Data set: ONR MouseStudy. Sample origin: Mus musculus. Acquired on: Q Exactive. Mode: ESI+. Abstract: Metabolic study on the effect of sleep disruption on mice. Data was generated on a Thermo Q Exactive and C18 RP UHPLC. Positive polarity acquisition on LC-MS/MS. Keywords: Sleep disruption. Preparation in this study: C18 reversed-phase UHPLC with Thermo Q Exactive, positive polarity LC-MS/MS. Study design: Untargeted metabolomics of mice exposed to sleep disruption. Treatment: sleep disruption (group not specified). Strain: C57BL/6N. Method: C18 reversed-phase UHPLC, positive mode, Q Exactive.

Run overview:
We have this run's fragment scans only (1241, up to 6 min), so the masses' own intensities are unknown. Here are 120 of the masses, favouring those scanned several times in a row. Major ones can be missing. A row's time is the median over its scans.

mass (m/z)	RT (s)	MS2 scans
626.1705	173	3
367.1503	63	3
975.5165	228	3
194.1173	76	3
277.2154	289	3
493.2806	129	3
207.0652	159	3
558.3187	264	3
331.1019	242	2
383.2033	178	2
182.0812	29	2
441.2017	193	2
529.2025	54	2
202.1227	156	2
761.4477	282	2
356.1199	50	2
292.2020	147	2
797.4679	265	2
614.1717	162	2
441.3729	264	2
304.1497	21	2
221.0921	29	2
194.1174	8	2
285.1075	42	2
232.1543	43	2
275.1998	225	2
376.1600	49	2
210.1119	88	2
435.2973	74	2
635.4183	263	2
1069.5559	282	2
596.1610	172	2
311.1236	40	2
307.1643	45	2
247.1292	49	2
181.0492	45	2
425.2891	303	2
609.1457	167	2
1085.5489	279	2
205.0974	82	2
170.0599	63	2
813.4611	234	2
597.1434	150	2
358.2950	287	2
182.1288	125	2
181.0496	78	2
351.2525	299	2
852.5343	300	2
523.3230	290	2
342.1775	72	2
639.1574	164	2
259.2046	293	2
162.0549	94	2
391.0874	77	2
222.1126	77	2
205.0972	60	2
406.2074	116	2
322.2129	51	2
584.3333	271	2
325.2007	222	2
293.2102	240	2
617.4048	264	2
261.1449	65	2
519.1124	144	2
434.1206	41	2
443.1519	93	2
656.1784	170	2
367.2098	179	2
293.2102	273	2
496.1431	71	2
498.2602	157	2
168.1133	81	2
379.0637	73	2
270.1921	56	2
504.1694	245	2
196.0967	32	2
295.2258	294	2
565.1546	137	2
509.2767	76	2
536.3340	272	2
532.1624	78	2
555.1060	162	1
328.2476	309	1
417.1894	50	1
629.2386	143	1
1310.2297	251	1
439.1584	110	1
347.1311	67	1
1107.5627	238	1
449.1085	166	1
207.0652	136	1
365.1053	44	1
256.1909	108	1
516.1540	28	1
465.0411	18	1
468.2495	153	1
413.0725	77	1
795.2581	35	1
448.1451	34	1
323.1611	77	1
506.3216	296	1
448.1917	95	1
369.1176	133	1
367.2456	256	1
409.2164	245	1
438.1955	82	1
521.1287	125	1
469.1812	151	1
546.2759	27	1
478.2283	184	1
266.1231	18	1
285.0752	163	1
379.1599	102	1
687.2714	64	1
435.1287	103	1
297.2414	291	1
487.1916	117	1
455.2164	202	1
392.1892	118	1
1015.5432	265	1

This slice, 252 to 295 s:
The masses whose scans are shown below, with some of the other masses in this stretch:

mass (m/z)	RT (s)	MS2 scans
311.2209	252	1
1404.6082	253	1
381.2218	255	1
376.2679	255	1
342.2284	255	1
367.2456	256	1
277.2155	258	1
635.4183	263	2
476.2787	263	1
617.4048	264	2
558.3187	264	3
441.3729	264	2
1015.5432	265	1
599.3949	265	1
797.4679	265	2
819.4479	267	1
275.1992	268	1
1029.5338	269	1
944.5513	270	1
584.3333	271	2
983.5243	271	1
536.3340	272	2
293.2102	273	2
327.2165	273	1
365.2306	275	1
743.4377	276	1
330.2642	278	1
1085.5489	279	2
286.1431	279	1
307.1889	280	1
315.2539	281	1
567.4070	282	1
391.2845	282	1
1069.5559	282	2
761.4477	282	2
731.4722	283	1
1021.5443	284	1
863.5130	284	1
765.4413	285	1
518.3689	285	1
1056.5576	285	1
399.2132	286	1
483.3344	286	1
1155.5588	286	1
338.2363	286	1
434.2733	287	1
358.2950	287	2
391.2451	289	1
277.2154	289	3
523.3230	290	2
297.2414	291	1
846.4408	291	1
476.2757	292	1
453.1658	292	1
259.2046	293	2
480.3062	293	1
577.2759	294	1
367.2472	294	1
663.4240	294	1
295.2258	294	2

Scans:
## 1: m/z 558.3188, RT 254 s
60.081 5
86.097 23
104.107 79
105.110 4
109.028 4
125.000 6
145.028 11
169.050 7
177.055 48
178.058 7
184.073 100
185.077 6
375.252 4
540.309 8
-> A weak lead: LPC 20:5;O, C28H48NO8P, [M+H]+. (p = 0.64).
Peaks: 60.081: C3H10N+; 86.097: C5H12N+; 104.107: C5H14NO+; 109.028: C6H5O2+; 125.000: C2H6O4P+; 145.028: C9H5O2+; 169.050: C8H9O4+; 177.055: C10H9O3+; 184.073: C5H15NO4P+; 375.252: C23H35O4+; 540.309: C28H47NO7P+ loss of H2O

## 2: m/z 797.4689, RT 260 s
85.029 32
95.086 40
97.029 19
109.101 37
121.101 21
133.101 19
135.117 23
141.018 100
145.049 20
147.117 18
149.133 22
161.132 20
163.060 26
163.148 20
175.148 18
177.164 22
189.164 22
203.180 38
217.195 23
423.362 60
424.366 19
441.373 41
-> Tentatively Soyasaponin III, CC1(C)CC(O)C2(C)CCC3(C)C(=CCC4C5(C)CCC(OC6OC(C(=O)O)C(O)C(O)C6OC6OC(CO)C(O)C(O)C6O)C(C)(CO)C5CCC43C)C2C1 or a related isomer (C42H68O14, [M+H]+). (p = 0.52).
Candidates for C42H68O14 [M+H]+, with the chance of each: 29% Soyasaponin III, CC1(C)CC(O)C2(C)CCC3(C)C(=CCC4C5(C)CCC(OC6OC(C(=O)O)C(O)C(O)C6OC6OC(CO)C(O)C(O)C6O)C(C)(CO)C5CCC43C)C2C1; 71% not listed
Peaks: 85.029: C4H5O2+; 95.086: C7H11+; 97.029: C5H5O2+; 109.101: C8H13+; 121.101: C9H13+; 133.101: C10H13+; 135.117: C10H15+; 141.018: C6H5O4+; 145.049: C6H9O4+; 147.117: C11H15+; 149.133: C11H17+; 161.132: C12H17+; 163.060: C6H11O5+; 163.148: C12H19+; 175.148: C13H19+; 177.164: C13H21+; 189.164: C14H21+; 203.180: C15H23+; 217.195: C16H25+; 423.362: C30H47O+; 441.373: C30H49O2+

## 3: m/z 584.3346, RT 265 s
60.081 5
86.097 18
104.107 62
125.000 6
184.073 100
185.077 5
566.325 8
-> A weak lead: LPC 22:6;O, C30H50NO8P, [M+H]+. (p = 0.59).
Peaks: 60.081: C3H10N+; 86.097: C5H12N+; 104.107: C5H14NO+; 125.000: C2H6O4P+; 184.073: C5H15NO4P+; 566.325: C30H49NO7P+ loss of H2O

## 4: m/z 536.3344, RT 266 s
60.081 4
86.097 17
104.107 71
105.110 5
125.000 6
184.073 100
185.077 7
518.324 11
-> A weak lead: LPC 18:2;O, C26H50NO8P, [M+H]+. (p = 0.95).
Peaks: 60.081: C3H10N+; 86.097: C5H12N+; 104.107: C5H14NO+; 125.000: C2H6O4P+; 184.073: C5H15NO4P+; 518.324: C26H49NO7P+ loss of H2O

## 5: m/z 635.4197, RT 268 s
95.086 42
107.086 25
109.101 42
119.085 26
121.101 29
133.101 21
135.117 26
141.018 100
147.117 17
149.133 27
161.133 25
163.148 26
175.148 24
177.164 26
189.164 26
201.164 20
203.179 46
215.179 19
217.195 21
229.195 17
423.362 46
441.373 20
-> Likely formula C36H58O9 ([M+H]+, ion C36H59O9+). (p = 0.89).
Candidates for C36H58O9 [M+H]+, with the chance of each: 17% soyasapogenol B 3-O-beta-glucuronide, CC1(C)CC(O)C2(C)CCC3(C)C(=CCC4C5(C)CCC(OC6OC(C(=O)O)C(O)C(O)C6O)C(C)(CO)C5CCC43C)C2C1; 83% not listed
Peaks: 95.086: C7H11+; 107.086: C8H11+; 109.101: C8H13+; 119.085: C9H11+; 121.101: C9H13+; 133.101: C10H13+; 135.117: C10H15+; 141.018: C6H5O4+; 147.117: C11H15+; 149.133: C11H17+; 161.133: C12H17+; 163.148: C12H19+; 175.148: C13H19+; 177.164: C13H21+; 189.164: C14H21+; 201.164: C15H21+; 203.179: C15H23+; 215.179: C16H23+; 217.195: C16H25+; 229.195: C17H25+; 423.362: C30H47O+; 441.373: C30H49O2+

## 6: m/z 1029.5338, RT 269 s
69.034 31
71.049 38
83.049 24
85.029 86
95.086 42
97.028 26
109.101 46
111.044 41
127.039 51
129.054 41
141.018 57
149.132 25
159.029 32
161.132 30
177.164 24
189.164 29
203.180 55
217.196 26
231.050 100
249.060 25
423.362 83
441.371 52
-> Tentatively Pisumsaponin I, CC1OC(OC2C(OC3C(OC4CCC5(C)C(CCC6(C)C5CC=C5C7CC(C)(C)CC(OC(=O)CC(=O)O)C7(C)CCC56C)C4(C)CO)OC(C(=O)O)C(O)C3O)OC(CO)C(O)C2O)C(O)C(O)C1O or a related isomer (C51H80O21, [M+H]+). (p = 0.68).
Peaks: 69.034: C4H5O+; 71.049: C4H7O+; 83.049: C5H7O+; 85.029: C4H5O2+; 95.086: C7H11+; 97.028: C5H5O2+; 109.101: C8H13+; 111.044: C6H7O2+; 127.039: C6H7O3+; 129.054: C6H9O3+; 141.018: C6H5O4+; 149.132: C11H17+; 159.029: C6H7O5+; 161.132: C12H17+; 177.164: C13H21+; 189.164: C14H21+; 203.180: C15H23+; 217.196: C16H25+; 231.050: C9H11O7+; 249.060: C9H13O8+; 423.362: C30H47O+; 441.371: C30H49O2+

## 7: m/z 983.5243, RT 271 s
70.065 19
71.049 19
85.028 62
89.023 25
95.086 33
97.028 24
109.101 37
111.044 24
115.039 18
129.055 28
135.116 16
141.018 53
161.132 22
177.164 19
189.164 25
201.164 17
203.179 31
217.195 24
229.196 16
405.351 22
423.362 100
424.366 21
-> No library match. No formula scored well. Fragments with one fitting formula: 161.132 C12H17+, 135.116 C10H15+, 115.039 C5H7O3+, 109.101 C8H13+, 95.086 C7H11+, 89.023 C3H5O3+, 85.028 C4H5O2+, 71.049 C4H7O+, 70.065 C4H8N+. Commonly read as 70.065 (proline immonium), though other structures fit.

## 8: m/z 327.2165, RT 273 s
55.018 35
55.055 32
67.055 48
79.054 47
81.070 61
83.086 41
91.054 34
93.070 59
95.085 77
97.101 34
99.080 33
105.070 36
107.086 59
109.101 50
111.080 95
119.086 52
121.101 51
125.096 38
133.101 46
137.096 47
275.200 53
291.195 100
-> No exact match. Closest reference: FA 18:2;O3 ([M+H-2H2O]+ 293.2111), shifted by +34.0055 (+H2O2). (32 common, 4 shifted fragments) Ion formula C18H31O5+. Treat the relationship as a lead only.
Peaks: 55.018: C3H3O+; 55.055: C4H7+; 67.055: C5H7+; 79.054: C6H7+; 81.070: C6H9+; 83.086: C6H11+; 91.054: C7H7+; 93.070: C7H9+; 95.085: C7H11+; 97.101: C7H13+; 105.070: C8H9+; 107.086: C8H11+; 109.101: C8H13+; 119.086: C9H11+; 121.101: C9H13+; 125.096: C8H13O+; 133.101: C10H13+; 137.096: C9H13O+; 291.195: C18H27O3+ loss of 2 H2O

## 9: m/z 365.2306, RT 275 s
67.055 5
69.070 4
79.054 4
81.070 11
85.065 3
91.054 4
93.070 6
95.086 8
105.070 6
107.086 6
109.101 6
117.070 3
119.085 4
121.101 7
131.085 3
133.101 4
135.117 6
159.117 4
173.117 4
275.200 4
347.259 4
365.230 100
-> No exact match. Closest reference: 3-HYDROXY-4-(SUCCIN-2-YL)-CARYOLANE delta-LACTONE, CC12CCC3C(CC3(C)C)C3(C1)OC(=O)CC(C(=O)O)C3CC2 ([M+H]+ 321.2060), shifted by +44.0262 (+C2H4O). (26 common, 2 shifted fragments) That gives C21H32O5 ([M+H]+). The link is tentative.
Peaks: 67.055: C5H7+; 69.070: C5H9+; 79.054: C6H7+; 81.070: C6H9+; 91.054: C7H7+; 93.070: C7H9+; 95.086: C7H11+; 105.070: C8H9+; 107.086: C8H11+; 109.101: C8H13+; 117.070: C9H9+; 119.085: C9H11+; 121.101: C9H13+; 131.085: C10H11+; 133.101: C10H13+; 135.117: C10H15+; 159.117: C12H15+; 365.230: precursor

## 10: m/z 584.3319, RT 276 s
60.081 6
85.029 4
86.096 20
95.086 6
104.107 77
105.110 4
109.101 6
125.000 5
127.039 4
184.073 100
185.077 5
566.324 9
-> A weak lead: LPC 22:6;O, C30H50NO8P, [M+H]+. (p = 0.57).
Peaks: 60.081: C3H10N+; 85.029: C4H5O2+; 86.096: C5H12N+; 95.086: C7H11+; 104.107: C5H14NO+; 109.101: C8H13+; 125.000: C2H6O4P+; 127.039: C6H7O3+; 184.073: C5H15NO4P+; 566.324: C30H49NO7P+ loss of H2O

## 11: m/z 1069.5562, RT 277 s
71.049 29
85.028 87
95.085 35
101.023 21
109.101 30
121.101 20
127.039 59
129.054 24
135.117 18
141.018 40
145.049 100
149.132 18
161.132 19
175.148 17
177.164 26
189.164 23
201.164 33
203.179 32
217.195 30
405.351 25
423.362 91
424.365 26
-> Likely Soyasaponin bg, CC1=C(O)C(=O)CC(OC2CC(C)(C)CC3C4=CCC5C6(C)CCC(OC7OC(C(=O)O)C(O)C(O)C7OC7OC(CO)C(O)C(O)C7OC7OC(C)C(O)C(O)C7O)C(C)(CO)C6CCC5(C)C4(C)CCC23C)O1 or a close isomer (C54H84O21, [M+H]+). (p = 0.90).
Candidates, with the chance of each: 21% Soyasaponin bg, CC1=C(O)C(=O)CC(OC2CC(C)(C)CC3C4=CCC5C6(C)CCC(OC7OC(C(=O)O)C(O)C(O)C7OC7OC(CO)C(O)C(O)C7OC7OC(C)C(O)C(O)C7O)C(C)(CO)C6CCC5(C)C4(C)CCC23C)O1 as [M+H]+; 3% Primulic acid, CC1OC(OC2C(OC3CCC4(C)C(CCC5(C)C4CC=C4C6CC(C)(C)CCC6(CO)C(O)CC45C)C3(C)C)OC(C(=O)O)C(OC3OC(COC4OC(CO)C(O)C(O)C4O)C(O)C(O)C3O)C2O)C(O)C(O)C1O as [M+H-2H2O]+; 76% not listed
Peaks: 71.049: C4H7O+; 85.028: C4H5O2+; 95.085: C7H11+; 101.023: C4H5O3+; 109.101: C8H13+; 121.101: C9H13+; 127.039: C6H7O3+; 129.054: C6H9O3+; 135.117: C10H15+; 141.018: C6H5O4+; 145.049: C6H9O4+; 149.132: C11H17+; 161.132: C12H17+; 175.148: C13H19+; 177.164: C13H21+; 189.164: C14H21+; 201.164: C15H21+; 203.179: C15H23+; 217.195: C16H25+; 405.351: C30H45+; 423.362: C30H47O+

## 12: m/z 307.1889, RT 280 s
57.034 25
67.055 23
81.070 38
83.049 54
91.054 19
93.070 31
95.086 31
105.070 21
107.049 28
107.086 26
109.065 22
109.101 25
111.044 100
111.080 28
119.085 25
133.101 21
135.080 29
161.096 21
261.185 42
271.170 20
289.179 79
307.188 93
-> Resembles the [M+H-2H2O]+ spectrum of FA 18:2;O3 (m/z 293.2111); the precursor differs by +O -H2. (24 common, 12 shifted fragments) Ion formula C18H27O4+. Likely change: CH2 oxidized to a carbonyl. The link is tentative.
Peaks: 67.055: C5H7+; 81.070: C6H9+; 83.049: C5H7O+; 91.054: C7H7+; 93.070: C7H9+; 95.086: C7H11+; 105.070: C8H9+; 107.049: C7H7O+; 107.086: C8H11+; 109.065: C7H9O+; 109.101: C8H13+; 111.044: C6H7O2+; 111.080: C7H11O+; 119.085: C9H11+; 133.101: C10H13+; 135.080: C9H11O+; 161.096: C11H13O+; 261.185: C17H25O2+ loss of CH2O2; 271.170: C18H23O2+ loss of 2 H2O; 289.179: C18H25O3+ loss of H2O; 307.188: precursor

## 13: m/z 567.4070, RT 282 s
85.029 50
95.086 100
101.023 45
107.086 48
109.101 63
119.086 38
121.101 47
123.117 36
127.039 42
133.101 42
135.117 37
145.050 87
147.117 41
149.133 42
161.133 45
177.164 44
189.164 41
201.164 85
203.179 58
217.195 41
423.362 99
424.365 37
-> Composition C36H55O5+; not identified further. (p = 0.97). Likely class: Prenol lipids.
Peaks: 85.029: C4H5O2+; 95.086: C7H11+; 101.023: C4H5O3+; 107.086: C8H11+; 109.101: C8H13+; 119.086: C9H11+; 121.101: C9H13+; 123.117: C9H15+; 127.039: C6H7O3+; 133.101: C10H13+; 135.117: C10H15+; 145.050: C6H9O4+; 147.117: C11H15+; 149.133: C11H17+; 161.133: C12H17+; 177.164: C13H21+; 189.164: C14H21+; 201.164: C15H21+; 203.179: C15H23+; 217.195: C16H25+; 423.362: C30H47O+

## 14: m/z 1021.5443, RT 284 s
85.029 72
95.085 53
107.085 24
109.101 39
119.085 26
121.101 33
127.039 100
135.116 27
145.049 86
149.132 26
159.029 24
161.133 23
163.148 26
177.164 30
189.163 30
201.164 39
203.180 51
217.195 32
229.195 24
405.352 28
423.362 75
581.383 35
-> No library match. No formula scored well. Fragments with one fitting formula: 163.148 C12H19+, 161.133 C12H17+, 149.132 C11H17+, 135.116 C10H15+, 121.101 C9H13+, 119.085 C9H11+, 109.101 C8H13+, 107.085 C8H11+, 95.085 C7H11+, 85.029 C4H5O2+.

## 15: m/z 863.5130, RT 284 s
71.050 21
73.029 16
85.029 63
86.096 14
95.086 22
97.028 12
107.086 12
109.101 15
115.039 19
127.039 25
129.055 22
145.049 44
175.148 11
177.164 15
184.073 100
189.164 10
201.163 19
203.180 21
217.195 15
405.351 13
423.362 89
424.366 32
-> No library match. No formula scored well. Fragments with one fitting formula: 115.039 C5H7O3+, 109.101 C8H13+, 107.086 C8H11+, 95.086 C7H11+, 86.096 C5H12N+, 85.029 C4H5O2+, 73.029 C3H5O2+, 71.050 C4H7O+.

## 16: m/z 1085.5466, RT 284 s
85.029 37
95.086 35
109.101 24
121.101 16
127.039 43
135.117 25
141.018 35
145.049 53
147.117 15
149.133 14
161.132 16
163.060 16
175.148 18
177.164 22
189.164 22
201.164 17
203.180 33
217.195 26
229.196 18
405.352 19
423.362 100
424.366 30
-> Likely formula C54H84O22 ([M+H]+, ion C54H85O22+). (p = 0.72).
Candidates for C54H84O22 [M+H]+, with the chance of each: 23% CC1=C(O)C(=O)CC(OC2CC(C)(C)CC3C4=CCC5C6(C)CCC(OC7OC(C(=O)O)C(O)C(O)C7OC7OC(CO)C(O)C(O)C7OC7OC(CO)C(O)C(O)C7O)C(C)(CO)C6CCC5(C)C4(C)CCC23C)O1; 3% CC1=C(O)C(=O)CC(OC23CCC(C)(C)CC2C2=CCC4C5(C)CCC(OC6OC(C(=O)O)C(O)C(O)C6OC6OC(CO)C(O)C(O)C6OC6OC(CO)C(O)C(O)C6O)C(C)(CO)C5CCC4(C)C2(C)CC3C)O1; 74% not listed
Peaks: 85.029: C4H5O2+; 95.086: C7H11+; 109.101: C8H13+; 121.101: C9H13+; 127.039: C6H7O3+; 135.117: C10H15+; 141.018: C6H5O4+; 145.049: C6H9O4+; 147.117: C11H15+; 149.133: C11H17+; 161.132: C12H17+; 163.060: C6H11O5+; 175.148: C13H19+; 177.164: C13H21+; 189.164: C14H21+; 201.164: C15H21+; 203.180: C15H23+; 217.195: C16H25+; 229.196: C17H25+; 405.352: C30H45+; 423.362: C30H47O+

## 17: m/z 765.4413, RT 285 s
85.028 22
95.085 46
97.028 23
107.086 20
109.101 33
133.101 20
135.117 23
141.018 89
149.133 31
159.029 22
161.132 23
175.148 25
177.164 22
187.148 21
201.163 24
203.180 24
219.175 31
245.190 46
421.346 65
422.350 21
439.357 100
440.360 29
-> Tentatively CC1(C)CC(=O)C2(C)CCC3(C)C(=CCC4C5(C)CCC(OC6OC(C(=O)O)C(O)C(O)C6OC6OCC(O)C(O)C6O)C(C)(CO)C5CCC43C)C2C1 or a related isomer (C41H64O13, [M+H]+). (p = 0.51).
Peaks: 85.028: C4H5O2+; 95.085: C7H11+; 97.028: C5H5O2+; 107.086: C8H11+; 109.101: C8H13+; 133.101: C10H13+; 135.117: C10H15+; 141.018: C6H5O4+; 149.133: C11H17+; 159.029: C6H7O5+; 161.132: C12H17+; 175.148: C13H19+; 177.164: C13H21+; 187.148: C14H19+; 201.163: C15H21+; 203.180: C15H23+; 219.175: C15H23O+; 245.190: C17H25O+; 421.346: C30H45O+; 439.357: C30H47O2+

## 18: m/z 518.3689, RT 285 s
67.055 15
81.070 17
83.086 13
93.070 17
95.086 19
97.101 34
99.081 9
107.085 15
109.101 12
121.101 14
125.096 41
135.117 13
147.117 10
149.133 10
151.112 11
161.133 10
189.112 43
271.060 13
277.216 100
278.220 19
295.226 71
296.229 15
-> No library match. Tentative formulas, best first: C27H52NO8+ 0.39. Fragments with one fitting formula: 161.133 C12H17+, 149.133 C11H17+, 147.117 C11H15+, 135.117 C10H15+, 121.101 C9H13+, 109.101 C8H13+, 107.085 C8H11+, 97.101 C7H13+, 95.086 C7H11+, 93.070 C7H9+, 83.086 C6H11+, 81.070 C6H9+, 67.055 C5H7+.

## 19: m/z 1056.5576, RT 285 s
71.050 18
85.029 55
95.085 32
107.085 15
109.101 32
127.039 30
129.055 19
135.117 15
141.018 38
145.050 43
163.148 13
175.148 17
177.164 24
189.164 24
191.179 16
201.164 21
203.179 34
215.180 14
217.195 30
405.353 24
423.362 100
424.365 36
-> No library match. No formula scored well. Fragments with one fitting formula: 163.148 C12H19+, 135.117 C10H15+, 109.101 C8H13+, 107.085 C8H11+, 95.085 C7H11+, 85.029 C4H5O2+, 71.050 C4H7O+.

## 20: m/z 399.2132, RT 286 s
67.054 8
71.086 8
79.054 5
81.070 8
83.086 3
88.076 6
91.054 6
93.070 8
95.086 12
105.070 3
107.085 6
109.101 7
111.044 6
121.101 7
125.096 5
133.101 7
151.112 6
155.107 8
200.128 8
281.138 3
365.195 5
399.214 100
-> Best ion formula, uncertain: C22H32NaO5+. (p = 0.53).
Peaks: 67.054: C5H7+; 71.086: C5H11+; 79.054: C6H7+; 81.070: C6H9+; 83.086: C6H11+; 91.054: C7H7+; 93.070: C7H9+; 95.086: C7H11+; 105.070: C8H9+; 107.085: C8H11+; 109.101: C8H13+; 111.044: C6H7O2+; 121.101: C9H13+; 125.096: C8H13O+; 133.101: C10H13+; 151.112: C10H15O+; 155.107: C9H15O2+; 281.138: C15H21O5+; 399.214: precursor

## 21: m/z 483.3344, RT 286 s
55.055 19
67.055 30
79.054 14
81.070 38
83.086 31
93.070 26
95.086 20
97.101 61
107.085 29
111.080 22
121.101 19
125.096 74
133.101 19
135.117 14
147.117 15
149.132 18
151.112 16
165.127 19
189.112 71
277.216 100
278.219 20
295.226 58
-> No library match. Tentative formulas, best first: C27H47O7+ 0.17. Fragments with one fitting formula: 149.132 C11H17+, 147.117 C11H15+, 135.117 C10H15+, 133.101 C10H13+, 121.101 C9H13+, 107.085 C8H11+, 97.101 C7H13+, 95.086 C7H11+, 93.070 C7H9+, 83.086 C6H11+, 81.070 C6H9+, 79.054 C6H7+, 67.055 C5H7+, 55.055 C4H7+.

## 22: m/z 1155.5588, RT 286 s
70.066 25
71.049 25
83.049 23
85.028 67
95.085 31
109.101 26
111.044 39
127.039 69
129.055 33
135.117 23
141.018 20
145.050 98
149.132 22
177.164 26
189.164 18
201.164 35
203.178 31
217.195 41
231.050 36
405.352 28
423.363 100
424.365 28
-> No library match. No formula scored well. Fragments with one fitting formula: 149.132 C11H17+, 135.117 C10H15+, 109.101 C8H13+, 95.085 C7H11+, 85.028 C4H5O2+, 71.049 C4H7O+, 70.066 C4H8N+. Commonly read as 70.066 (proline immonium), though other structures fit.

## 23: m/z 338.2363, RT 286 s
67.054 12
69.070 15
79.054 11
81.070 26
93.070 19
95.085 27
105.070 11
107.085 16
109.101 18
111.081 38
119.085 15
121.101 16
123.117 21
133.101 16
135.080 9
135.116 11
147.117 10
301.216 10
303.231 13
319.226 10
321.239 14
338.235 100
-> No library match. Tentative formulas, best first: C16H36NO4S+ 0.10. Fragments with one fitting formula: 147.117 C11H15+, 135.116 C10H15+, 133.101 C10H13+, 123.117 C9H15+, 121.101 C9H13+, 119.085 C9H11+, 109.101 C8H13+, 107.085 C8H11+, 105.070 C8H9+, 95.085 C7H11+, 93.070 C7H9+, 81.070 C6H9+, 79.054 C6H7+, 69.070 C5H9+, 67.054 C5H7+.

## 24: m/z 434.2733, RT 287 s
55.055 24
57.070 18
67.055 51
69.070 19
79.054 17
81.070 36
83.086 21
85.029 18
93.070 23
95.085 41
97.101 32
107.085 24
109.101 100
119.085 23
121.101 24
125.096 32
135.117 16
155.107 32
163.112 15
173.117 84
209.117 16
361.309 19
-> Likely formula C21H36O8 ([M+NH4]+, ion C21H40NO8+). (p = 0.96).
Peaks: 55.055: C4H7+; 57.070: C4H9+; 67.055: C5H7+; 69.070: C5H9+; 79.054: C6H7+; 81.070: C6H9+; 83.086: C6H11+; 85.029: C4H5O2+; 93.070: C7H9+; 95.085: C7H11+; 97.101: C7H13+; 107.085: C8H11+; 109.101: C8H13+; 119.085: C9H11+; 121.101: C9H13+; 125.096: C8H13O+; 135.117: C10H15+; 155.107: C9H15O2+; 163.112: C11H15O+; 173.117: C9H17O3+; 209.117: C12H17O3+

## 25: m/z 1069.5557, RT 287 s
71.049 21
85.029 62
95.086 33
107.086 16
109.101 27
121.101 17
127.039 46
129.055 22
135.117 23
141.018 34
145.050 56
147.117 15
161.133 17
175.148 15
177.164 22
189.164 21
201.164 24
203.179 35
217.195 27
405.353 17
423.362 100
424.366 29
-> Likely Soyasaponin bg, CC1=C(O)C(=O)CC(OC2CC(C)(C)CC3C4=CCC5C6(C)CCC(OC7OC(C(=O)O)C(O)C(O)C7OC7OC(CO)C(O)C(O)C7OC7OC(C)C(O)C(O)C7O)C(C)(CO)C6CCC5(C)C4(C)CCC23C)O1 or a close isomer (C54H84O21, [M+H]+). (p = 0.89).
Candidates, with the chance of each: 21% Soyasaponin bg, CC1=C(O)C(=O)CC(OC2CC(C)(C)CC3C4=CCC5C6(C)CCC(OC7OC(C(=O)O)C(O)C(O)C7OC7OC(CO)C(O)C(O)C7OC7OC(C)C(O)C(O)C7O)C(C)(CO)C6CCC5(C)C4(C)CCC23C)O1 as [M+H]+; 3% Primulic acid, CC1OC(OC2C(OC3CCC4(C)C(CCC5(C)C4CC=C4C6CC(C)(C)CCC6(CO)C(O)CC45C)C3(C)C)OC(C(=O)O)C(OC3OC(COC4OC(CO)C(O)C(O)C4O)C(O)C(O)C3O)C2O)C(O)C(O)C1O as [M+H-2H2O]+; 76% not listed
Peaks: 71.049: C4H7O+; 85.029: C4H5O2+; 95.086: C7H11+; 107.086: C8H11+; 109.101: C8H13+; 121.101: C9H13+; 127.039: C6H7O3+; 129.055: C6H9O3+; 135.117: C10H15+; 141.018: C6H5O4+; 145.050: C6H9O4+; 147.117: C11H15+; 161.133: C12H17+; 175.148: C13H19+; 177.164: C13H21+; 189.164: C14H21+; 201.164: C15H21+; 203.179: C15H23+; 217.195: C16H25+; 405.353: C30H45+; 423.362: C30H47O+

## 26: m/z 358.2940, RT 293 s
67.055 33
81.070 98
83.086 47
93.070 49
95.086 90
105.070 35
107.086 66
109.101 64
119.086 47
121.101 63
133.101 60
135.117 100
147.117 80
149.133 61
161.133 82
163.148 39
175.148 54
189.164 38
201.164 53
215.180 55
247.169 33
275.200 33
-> Likely formula C20H36O4 ([M+NH4]+, ion C20H40NO4+). A better scan would help confirm this. (p = 0.85).
Peaks: 67.055: C5H7+; 81.070: C6H9+; 83.086: C6H11+; 93.070: C7H9+; 95.086: C7H11+; 105.070: C8H9+; 107.086: C8H11+; 109.101: C8H13+; 119.086: C9H11+; 121.101: C9H13+; 133.101: C10H13+; 135.117: C10H15+; 147.117: C11H15+; 149.133: C11H17+; 161.133: C12H17+; 163.148: C12H19+; 175.148: C13H19+; 189.164: C14H21+

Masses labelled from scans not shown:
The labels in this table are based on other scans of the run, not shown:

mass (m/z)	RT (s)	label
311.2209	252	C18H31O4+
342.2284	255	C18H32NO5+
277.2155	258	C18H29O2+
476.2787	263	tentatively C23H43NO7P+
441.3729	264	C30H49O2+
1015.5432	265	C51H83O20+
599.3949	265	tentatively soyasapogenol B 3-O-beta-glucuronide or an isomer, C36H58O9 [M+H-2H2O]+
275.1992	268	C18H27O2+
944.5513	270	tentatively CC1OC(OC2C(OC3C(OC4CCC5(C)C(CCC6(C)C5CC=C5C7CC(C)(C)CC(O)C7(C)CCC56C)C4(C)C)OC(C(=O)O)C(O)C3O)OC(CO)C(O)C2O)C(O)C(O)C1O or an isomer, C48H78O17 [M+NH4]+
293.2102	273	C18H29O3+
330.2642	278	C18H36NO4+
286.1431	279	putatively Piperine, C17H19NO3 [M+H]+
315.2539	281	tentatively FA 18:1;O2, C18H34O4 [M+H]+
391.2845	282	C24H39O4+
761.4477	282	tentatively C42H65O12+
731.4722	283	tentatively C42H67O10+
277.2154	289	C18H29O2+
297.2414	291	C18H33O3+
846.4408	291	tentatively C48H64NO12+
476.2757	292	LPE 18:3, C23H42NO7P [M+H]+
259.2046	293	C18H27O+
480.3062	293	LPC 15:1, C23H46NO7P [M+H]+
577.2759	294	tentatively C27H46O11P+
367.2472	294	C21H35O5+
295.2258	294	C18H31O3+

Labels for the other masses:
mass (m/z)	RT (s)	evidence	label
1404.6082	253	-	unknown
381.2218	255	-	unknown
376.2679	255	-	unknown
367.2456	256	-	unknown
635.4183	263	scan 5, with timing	probably [M+H]+ of the molecule that gives 599.3949 (tentatively soyasapogenol B 3-O-beta-glucuronide or an isomer)
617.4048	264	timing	probably [M+H-H2O]+ of the molecule that gives 599.3949 (tentatively soyasapogenol B 3-O-beta-glucuronide or an isomer)
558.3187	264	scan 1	tentatively LPC 20:5;O, C28H48NO8P [M+H]+
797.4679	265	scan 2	tentatively Soyasaponin III or an isomer, C42H68O14 [M+H]+
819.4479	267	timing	probably [M+Na]+ of the molecule that gives 797.4679 (tentatively Soyasaponin III or an isomer)
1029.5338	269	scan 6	tentatively Pisumsaponin I or an isomer, C51H80O21 [M+H]+
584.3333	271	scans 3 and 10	tentatively LPC 22:6;O, C30H50NO8P [M+H]+
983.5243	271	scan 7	unknown
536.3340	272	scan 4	tentatively LPC 18:2;O, C26H50NO8P [M+H]+
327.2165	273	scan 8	C18H31O5+
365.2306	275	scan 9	probably C21H32O5 [M+H]+
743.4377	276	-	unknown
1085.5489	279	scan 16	probably C54H84O22 [M+H]+
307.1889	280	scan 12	C18H27O4+
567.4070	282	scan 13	C36H55O5+
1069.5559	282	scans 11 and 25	likely Soyasaponin bg or an isomer, C54H84O21 [M+H]+
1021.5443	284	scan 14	unknown
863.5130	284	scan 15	unknown
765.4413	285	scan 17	tentatively CC1(C)CC(=O)C2(C)CCC3(C)C(=CCC4C5(C)CCC(OC6OC(C(=O)O)C(O)C(O)C6OC6OCC(O)C(O)C6O)C(C)(CO)C5CCC43C)C2C1 or an isomer, C41H64O13 [M+H]+
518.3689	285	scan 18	unknown
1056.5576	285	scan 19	unknown
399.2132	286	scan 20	tentatively C22H32NaO5+
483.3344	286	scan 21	unknown
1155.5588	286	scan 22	unknown
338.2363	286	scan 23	unknown
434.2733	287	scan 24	probably C21H36O8 [M+NH4]+
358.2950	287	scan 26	probably C20H36O4 [M+NH4]+
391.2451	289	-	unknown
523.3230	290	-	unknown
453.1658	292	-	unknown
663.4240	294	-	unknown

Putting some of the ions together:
- At 265 s, 3 masses probably come from one molecule, tentatively soyasapogenol B 3-O-beta-glucuronide or an isomer (C36H58O9): 599.3949 [M+H-2H2O]+, 635.4183 [M+H]+ and 617.4048 [M+H-H2O]+.
- At 265 s, 2 masses probably come from one molecule, tentatively Soyasaponin III or an isomer (C42H68O14): 797.4679 [M+H]+ and 819.4479 [M+Na]+.